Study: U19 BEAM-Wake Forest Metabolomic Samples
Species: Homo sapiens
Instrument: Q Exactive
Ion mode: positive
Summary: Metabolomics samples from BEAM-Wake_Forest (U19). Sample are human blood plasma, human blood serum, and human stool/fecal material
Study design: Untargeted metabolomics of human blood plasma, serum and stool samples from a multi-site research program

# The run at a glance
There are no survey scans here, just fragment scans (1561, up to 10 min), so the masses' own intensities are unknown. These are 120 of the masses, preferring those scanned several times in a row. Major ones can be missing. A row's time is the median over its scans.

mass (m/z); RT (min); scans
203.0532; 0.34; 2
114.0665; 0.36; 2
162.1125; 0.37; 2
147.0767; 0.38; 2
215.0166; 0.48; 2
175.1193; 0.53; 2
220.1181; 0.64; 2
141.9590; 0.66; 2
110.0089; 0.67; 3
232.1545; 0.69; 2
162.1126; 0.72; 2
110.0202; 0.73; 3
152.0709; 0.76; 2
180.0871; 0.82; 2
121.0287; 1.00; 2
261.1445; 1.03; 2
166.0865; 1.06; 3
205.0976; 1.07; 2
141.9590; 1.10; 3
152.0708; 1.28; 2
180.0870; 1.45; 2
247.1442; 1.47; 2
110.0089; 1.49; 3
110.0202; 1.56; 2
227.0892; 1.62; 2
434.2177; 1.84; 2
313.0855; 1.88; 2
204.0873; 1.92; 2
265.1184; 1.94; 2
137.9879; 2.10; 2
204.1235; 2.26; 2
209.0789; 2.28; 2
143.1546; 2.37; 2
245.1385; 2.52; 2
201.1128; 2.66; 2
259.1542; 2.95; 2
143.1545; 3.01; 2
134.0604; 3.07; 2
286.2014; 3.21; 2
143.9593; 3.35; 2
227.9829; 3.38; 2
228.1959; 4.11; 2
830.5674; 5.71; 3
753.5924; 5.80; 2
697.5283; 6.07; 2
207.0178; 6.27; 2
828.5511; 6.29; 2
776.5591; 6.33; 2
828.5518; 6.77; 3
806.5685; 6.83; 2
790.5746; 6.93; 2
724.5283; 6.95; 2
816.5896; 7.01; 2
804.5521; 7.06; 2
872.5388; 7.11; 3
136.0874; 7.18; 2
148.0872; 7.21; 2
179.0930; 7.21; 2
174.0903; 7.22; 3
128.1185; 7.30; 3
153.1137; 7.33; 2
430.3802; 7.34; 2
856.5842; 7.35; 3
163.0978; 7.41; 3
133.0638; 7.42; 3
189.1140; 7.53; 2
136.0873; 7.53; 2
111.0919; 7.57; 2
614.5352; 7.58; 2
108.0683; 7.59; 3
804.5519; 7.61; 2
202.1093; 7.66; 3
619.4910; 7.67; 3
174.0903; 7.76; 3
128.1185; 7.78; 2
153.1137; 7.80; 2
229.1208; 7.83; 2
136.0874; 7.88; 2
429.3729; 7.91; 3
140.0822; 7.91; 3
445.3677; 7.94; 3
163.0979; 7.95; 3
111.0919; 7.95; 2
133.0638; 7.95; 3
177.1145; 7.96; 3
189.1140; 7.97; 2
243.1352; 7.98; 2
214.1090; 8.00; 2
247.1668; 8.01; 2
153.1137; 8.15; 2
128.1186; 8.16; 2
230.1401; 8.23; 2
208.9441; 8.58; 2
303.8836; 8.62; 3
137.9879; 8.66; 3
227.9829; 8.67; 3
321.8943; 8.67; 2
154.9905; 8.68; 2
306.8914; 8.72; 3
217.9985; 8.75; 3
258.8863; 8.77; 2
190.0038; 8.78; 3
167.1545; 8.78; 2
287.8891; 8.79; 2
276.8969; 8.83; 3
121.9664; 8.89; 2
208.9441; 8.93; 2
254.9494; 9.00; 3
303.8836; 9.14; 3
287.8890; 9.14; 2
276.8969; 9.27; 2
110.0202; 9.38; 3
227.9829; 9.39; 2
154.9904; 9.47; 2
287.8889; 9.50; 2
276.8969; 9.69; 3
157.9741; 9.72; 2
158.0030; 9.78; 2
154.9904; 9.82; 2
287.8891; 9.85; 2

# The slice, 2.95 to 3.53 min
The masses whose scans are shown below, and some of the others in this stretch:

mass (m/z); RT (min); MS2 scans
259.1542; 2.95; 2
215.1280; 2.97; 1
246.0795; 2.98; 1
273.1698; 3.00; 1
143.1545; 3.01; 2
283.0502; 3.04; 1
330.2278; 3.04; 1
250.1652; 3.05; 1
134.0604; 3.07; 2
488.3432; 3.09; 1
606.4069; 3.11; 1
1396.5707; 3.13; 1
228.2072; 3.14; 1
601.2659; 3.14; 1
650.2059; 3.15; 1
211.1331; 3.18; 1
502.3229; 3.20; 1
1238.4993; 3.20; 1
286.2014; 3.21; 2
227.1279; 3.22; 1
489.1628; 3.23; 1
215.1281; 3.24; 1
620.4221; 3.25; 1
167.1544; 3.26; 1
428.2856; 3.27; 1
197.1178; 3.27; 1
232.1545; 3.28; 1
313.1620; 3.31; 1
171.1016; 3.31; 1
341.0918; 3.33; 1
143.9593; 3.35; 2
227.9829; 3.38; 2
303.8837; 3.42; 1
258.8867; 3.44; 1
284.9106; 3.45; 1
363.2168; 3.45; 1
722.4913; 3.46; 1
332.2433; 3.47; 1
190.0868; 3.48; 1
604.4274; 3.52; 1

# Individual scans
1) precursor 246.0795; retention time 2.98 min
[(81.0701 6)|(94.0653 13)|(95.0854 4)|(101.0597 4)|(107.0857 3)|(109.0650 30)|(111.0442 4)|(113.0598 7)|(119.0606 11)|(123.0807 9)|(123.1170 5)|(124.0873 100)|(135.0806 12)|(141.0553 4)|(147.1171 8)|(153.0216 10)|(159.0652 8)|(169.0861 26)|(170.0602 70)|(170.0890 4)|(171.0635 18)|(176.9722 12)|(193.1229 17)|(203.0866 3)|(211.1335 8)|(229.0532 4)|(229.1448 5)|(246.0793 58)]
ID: By mass alone: 169.0861 C9H13O3+, 159.0652 C7H11O4+, 135.0806 C9H11O+, 123.0807 C8H11O+, 119.0606 C7H7N2+, 113.0598 C6H9O2+, 109.0650 C7H9O+, 94.0653 C6H8N+, 81.0701 C6H9+.

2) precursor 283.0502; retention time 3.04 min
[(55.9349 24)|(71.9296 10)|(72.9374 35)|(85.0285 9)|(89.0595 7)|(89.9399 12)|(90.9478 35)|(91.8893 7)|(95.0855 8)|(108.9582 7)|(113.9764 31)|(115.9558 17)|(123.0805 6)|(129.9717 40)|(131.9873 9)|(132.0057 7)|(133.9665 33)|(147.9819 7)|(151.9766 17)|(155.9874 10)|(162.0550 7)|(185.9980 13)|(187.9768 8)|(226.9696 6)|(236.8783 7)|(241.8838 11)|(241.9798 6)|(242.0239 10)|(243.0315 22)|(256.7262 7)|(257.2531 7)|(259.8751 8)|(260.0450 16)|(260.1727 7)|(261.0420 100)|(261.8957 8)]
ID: Reads as inorganic or metal-containing ion.

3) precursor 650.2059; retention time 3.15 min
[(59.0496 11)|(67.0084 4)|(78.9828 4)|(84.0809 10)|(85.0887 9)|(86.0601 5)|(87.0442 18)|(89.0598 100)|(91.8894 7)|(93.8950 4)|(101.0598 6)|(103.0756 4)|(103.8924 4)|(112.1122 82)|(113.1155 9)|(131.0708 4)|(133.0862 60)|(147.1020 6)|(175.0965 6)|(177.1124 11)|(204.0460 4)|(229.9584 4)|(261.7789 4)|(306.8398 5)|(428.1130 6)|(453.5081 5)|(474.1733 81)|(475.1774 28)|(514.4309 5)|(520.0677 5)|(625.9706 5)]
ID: Tentatively O=C(c1ccc(OCCN2CCCCC2)cc1)c1c(-c2ccc(O)cc2)sc2cc(OC3OC(C(=O)O)C(O)C(O)C3O)ccc12 or a related isomer (C34H35NO10S, [M+H]+).
Structure candidates for C34H35NO10S [M+H]+, most likely first: 0.37 O=C(c1ccc(OCCN2CCCCC2)cc1)c1c(-c2ccc(O)cc2)sc2cc(OC3OC(C(=O)O)C(O)C(O)C3O)ccc12 | 0.13 O=C(c1ccc(OCCN2CCCCC2)cc1)c1c(-c2ccc(OC3OC(C(=O)O)C(O)C(O)C3O)cc2)sc2cc(O)ccc12 | 0.50 something else
Peak formulas, by exact mass: 59.0496 C3H7O+ | 84.0809 C5H10N+ | 86.0601 C4H8NO+ | 87.0442 C4H7O2+ | 101.0598 C5H9O2+ | 103.0756 C5H11O2+ | 112.1122 C7H14N+ | 131.0708 C6H11O3+ | 147.1020 C7H15O3+ | 175.0965 C8H15O4+ | 428.1130 C25H18NO6+ | 474.1733 C28H28NO4S+

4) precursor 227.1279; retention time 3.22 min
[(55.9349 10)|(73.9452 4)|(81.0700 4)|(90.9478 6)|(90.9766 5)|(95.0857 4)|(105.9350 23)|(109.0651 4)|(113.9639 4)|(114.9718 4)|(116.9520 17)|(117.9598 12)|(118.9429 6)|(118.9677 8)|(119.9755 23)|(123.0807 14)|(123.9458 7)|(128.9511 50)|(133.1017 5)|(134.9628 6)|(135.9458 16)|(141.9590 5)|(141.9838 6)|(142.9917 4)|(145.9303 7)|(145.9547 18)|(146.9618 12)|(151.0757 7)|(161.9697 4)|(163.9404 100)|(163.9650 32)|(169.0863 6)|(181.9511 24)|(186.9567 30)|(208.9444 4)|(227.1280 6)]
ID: Ion formula C12H19O4+; adduct and structure open. A better scan would help confirm this. Much of the strong signal is not assigned to this ion.

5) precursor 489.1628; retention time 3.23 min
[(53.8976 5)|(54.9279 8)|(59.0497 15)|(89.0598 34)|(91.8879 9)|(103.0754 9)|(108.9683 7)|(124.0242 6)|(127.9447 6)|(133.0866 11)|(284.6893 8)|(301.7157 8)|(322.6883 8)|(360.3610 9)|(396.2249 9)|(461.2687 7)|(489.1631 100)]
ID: By mass alone: 133.0866 C6H13O3+, 103.0754 C5H11O2+, 89.0598 C4H9O2+, 59.0497 C3H7O+. Commonly read as 133.0866 (polyethylene glycol unit), 89.0598 (polyethylene glycol unit), though other structures fit.

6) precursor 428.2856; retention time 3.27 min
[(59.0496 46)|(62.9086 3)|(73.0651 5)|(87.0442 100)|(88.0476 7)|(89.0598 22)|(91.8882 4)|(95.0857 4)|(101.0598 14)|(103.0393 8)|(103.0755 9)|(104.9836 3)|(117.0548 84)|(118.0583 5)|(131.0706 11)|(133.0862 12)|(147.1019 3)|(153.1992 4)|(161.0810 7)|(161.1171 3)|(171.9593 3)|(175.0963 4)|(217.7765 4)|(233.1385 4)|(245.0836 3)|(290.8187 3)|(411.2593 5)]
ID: Ion C19H42NO9+, likely [M+NH4]+ of C19H38O9; structure open. Class: Carboxylic acids and derivatives. A better scan would help confirm this.
Structure candidates, most likely first: 0.27 COCCOCCOCCOCCOCCOCCOCC(=O)OC(C)(C)C as [M+NH4]+ | 0.03 COCCOCCOCCOCCOCCOCCOCCOCCOCCN as [M+H]+ | 0.03 CCCCOCCOCCOCCOCCOCCOCCOCC(=O)OC as [M+NH4]+ | 0.67 something else
Peak formulas, by exact mass: 59.0496 C3H7O+ | 73.0651 C4H9O+ | 87.0442 C4H7O2+ | 89.0598 C4H9O2+ | 95.0857 C7H11+ | 101.0598 C5H9O2+ | 103.0393 C4H7O3+ | 103.0755 C5H11O2+ | 117.0548 C5H9O3+ | 131.0706 C6H11O3+ | 133.0862 C6H13O3+ | 161.0810 C7H13O4+ | 175.0963 C8H15O4+ | 233.1385 C11H21O5+ | 411.2593 C19H39O9+ (loss of NH3)

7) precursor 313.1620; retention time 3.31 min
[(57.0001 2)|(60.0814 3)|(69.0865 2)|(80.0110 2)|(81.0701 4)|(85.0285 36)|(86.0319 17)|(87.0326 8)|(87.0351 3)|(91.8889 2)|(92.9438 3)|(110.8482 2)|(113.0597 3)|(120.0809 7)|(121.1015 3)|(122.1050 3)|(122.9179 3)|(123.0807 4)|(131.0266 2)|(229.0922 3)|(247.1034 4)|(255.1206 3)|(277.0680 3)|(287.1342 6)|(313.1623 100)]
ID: By mass alone: 123.0807 C8H11O+, 121.1015 C9H13+, 120.0809 C8H10N+, 113.0597 C6H9O2+, 85.0285 C4H5O2+, 81.0701 C6H9+. Commonly read as 120.0809 (phenylalanine immonium), 85.0285 (the acylcarnitine marker), though other structures fit.

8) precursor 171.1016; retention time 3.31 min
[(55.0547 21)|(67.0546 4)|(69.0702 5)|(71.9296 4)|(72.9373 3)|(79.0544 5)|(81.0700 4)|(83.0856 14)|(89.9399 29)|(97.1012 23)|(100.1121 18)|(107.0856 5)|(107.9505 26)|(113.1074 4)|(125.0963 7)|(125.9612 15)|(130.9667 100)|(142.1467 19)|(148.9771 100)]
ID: Ion C9H15O3+, likely [M+H]+ of C9H14O3; structure open. Much of the strong signal is not assigned to this ion.

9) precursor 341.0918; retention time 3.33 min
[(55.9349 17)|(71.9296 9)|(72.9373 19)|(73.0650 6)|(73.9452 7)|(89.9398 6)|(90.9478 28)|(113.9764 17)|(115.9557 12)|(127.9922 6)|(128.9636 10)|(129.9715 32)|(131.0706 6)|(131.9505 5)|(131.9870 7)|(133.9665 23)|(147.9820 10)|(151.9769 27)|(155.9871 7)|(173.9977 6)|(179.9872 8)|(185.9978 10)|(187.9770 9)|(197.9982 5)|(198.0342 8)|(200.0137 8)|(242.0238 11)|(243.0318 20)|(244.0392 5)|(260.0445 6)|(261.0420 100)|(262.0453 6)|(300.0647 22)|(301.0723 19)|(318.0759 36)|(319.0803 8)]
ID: Probably not a sample metabolite as such: iron adduct ion, FeC14H23NO5+.

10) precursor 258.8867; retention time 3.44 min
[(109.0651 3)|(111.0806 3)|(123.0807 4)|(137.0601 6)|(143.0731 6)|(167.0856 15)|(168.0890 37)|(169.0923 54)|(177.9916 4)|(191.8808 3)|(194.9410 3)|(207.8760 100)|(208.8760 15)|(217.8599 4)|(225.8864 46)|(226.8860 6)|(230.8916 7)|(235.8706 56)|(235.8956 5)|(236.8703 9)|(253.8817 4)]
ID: Probably not a sample metabolite as such: iron adduct ion, Fe2C4H5NO5+.

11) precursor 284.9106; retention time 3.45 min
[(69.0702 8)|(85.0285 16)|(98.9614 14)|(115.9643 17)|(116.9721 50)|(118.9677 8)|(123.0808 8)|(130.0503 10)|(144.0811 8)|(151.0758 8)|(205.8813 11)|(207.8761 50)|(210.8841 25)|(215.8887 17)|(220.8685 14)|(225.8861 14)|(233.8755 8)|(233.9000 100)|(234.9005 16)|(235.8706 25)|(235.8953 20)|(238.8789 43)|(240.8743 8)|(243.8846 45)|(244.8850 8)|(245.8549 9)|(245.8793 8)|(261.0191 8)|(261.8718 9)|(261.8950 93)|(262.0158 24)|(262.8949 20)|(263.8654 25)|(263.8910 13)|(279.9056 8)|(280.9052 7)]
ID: Reads as inorganic or metal-containing ion.

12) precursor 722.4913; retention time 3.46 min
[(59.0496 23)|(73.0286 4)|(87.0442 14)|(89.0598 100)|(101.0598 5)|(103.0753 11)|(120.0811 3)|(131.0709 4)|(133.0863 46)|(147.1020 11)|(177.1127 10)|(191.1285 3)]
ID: By mass alone: 147.1020 C7H15O3+, 133.0863 C6H13O3+, 103.0753 C5H11O2+, 89.0598 C4H9O2+, 87.0442 C4H7O2+, 59.0496 C3H7O+. Commonly read as 133.0863 (polyethylene glycol unit), 89.0598 (polyethylene glycol unit), though other structures fit.

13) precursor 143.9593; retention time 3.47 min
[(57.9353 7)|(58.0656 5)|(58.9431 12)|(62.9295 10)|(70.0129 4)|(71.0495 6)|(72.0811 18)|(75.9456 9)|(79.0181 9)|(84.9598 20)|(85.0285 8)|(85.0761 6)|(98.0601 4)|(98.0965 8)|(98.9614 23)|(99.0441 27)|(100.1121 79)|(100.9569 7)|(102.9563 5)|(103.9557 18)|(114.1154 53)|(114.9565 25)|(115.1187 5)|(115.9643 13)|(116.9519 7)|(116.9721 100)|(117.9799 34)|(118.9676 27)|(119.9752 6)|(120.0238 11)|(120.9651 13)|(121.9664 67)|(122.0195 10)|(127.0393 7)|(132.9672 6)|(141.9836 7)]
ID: Losses from the precursor: CO to 115.9643.

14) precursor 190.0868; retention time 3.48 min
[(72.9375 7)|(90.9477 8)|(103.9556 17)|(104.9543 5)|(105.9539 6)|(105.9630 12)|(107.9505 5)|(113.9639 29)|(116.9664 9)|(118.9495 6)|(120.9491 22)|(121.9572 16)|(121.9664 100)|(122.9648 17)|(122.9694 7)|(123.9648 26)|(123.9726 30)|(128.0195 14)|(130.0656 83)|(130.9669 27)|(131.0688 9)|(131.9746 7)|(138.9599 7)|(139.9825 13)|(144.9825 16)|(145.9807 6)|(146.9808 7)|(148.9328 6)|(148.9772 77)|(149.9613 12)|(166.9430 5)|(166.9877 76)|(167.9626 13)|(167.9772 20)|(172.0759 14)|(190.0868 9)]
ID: Ion formula C11H12NO2+; adduct and structure open. A better scan would help confirm this. Much of the strong signal is not assigned to this ion.

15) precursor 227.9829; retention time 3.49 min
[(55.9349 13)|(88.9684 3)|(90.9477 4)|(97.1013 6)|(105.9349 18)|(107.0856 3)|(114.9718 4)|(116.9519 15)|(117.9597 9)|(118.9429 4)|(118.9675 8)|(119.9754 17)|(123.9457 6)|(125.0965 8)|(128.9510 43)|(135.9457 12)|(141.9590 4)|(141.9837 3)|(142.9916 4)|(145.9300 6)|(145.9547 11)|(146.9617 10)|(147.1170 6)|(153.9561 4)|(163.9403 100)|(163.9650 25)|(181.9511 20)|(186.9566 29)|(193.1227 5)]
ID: Probably not a sample metabolite as such: iron adduct ion, FeC6H8N2O4+.

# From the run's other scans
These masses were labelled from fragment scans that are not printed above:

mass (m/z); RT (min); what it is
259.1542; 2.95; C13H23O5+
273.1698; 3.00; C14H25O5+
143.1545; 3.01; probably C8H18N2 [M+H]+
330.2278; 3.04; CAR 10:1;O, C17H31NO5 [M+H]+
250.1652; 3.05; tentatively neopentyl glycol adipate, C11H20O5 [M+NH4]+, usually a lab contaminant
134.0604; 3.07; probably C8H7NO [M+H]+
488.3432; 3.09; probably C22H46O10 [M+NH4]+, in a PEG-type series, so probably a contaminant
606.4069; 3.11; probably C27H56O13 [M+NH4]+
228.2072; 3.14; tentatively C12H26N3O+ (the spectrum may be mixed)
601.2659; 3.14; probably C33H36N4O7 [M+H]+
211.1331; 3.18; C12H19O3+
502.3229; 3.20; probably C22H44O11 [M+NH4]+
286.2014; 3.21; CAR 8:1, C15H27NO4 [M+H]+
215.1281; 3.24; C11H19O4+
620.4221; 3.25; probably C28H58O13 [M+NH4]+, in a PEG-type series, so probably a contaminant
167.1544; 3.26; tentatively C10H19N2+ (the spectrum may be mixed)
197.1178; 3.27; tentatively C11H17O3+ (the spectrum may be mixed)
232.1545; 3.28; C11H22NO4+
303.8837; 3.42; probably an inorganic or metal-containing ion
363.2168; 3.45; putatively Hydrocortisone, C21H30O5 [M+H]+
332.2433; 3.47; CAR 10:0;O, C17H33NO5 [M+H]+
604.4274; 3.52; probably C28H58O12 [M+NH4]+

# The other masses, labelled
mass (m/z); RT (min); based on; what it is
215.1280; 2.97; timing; probably [M+H-H2O]+ of the molecule that gives 250.1652 (tentatively neopentyl glycol adipate), usually a lab contaminant
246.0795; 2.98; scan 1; unknown
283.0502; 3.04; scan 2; probably an inorganic or metal-containing ion
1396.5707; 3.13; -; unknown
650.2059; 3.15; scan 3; tentatively O=C(c1ccc(OCCN2CCCCC2)cc1)c1c(-c2ccc(O)cc2)sc2cc(OC3OC(C(=O)O)C(O)C(O)C3O)ccc12 or an isomer, C34H35NO10S [M+H]+
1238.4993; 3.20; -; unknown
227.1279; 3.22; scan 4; probably C12H19O4+ (the spectrum may be mixed)
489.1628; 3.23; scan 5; unknown
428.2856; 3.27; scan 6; probably C19H38O9 [M+NH4]+
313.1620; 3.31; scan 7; unknown
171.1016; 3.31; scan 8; probably C9H14O3 [M+H]+ (the spectrum may be mixed)
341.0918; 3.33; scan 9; probably an iron adduct ion
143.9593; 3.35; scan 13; unknown
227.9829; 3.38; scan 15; probably an iron adduct ion
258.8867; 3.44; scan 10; probably an iron adduct ion
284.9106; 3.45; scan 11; probably an inorganic or metal-containing ion
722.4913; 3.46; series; probably a PEG-type polymer or detergent, in a series with steps of C2H4O
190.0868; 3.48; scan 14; probably C11H12NO2+ (the spectrum may be mixed)

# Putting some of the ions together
- At 3.05 min, 2 masses probably come from one molecule, tentatively neopentyl glycol adipate (C11H20O5), usually a lab contaminant: 250.1652 [M+NH4]+ and 215.1280 [M+H-H2O]+.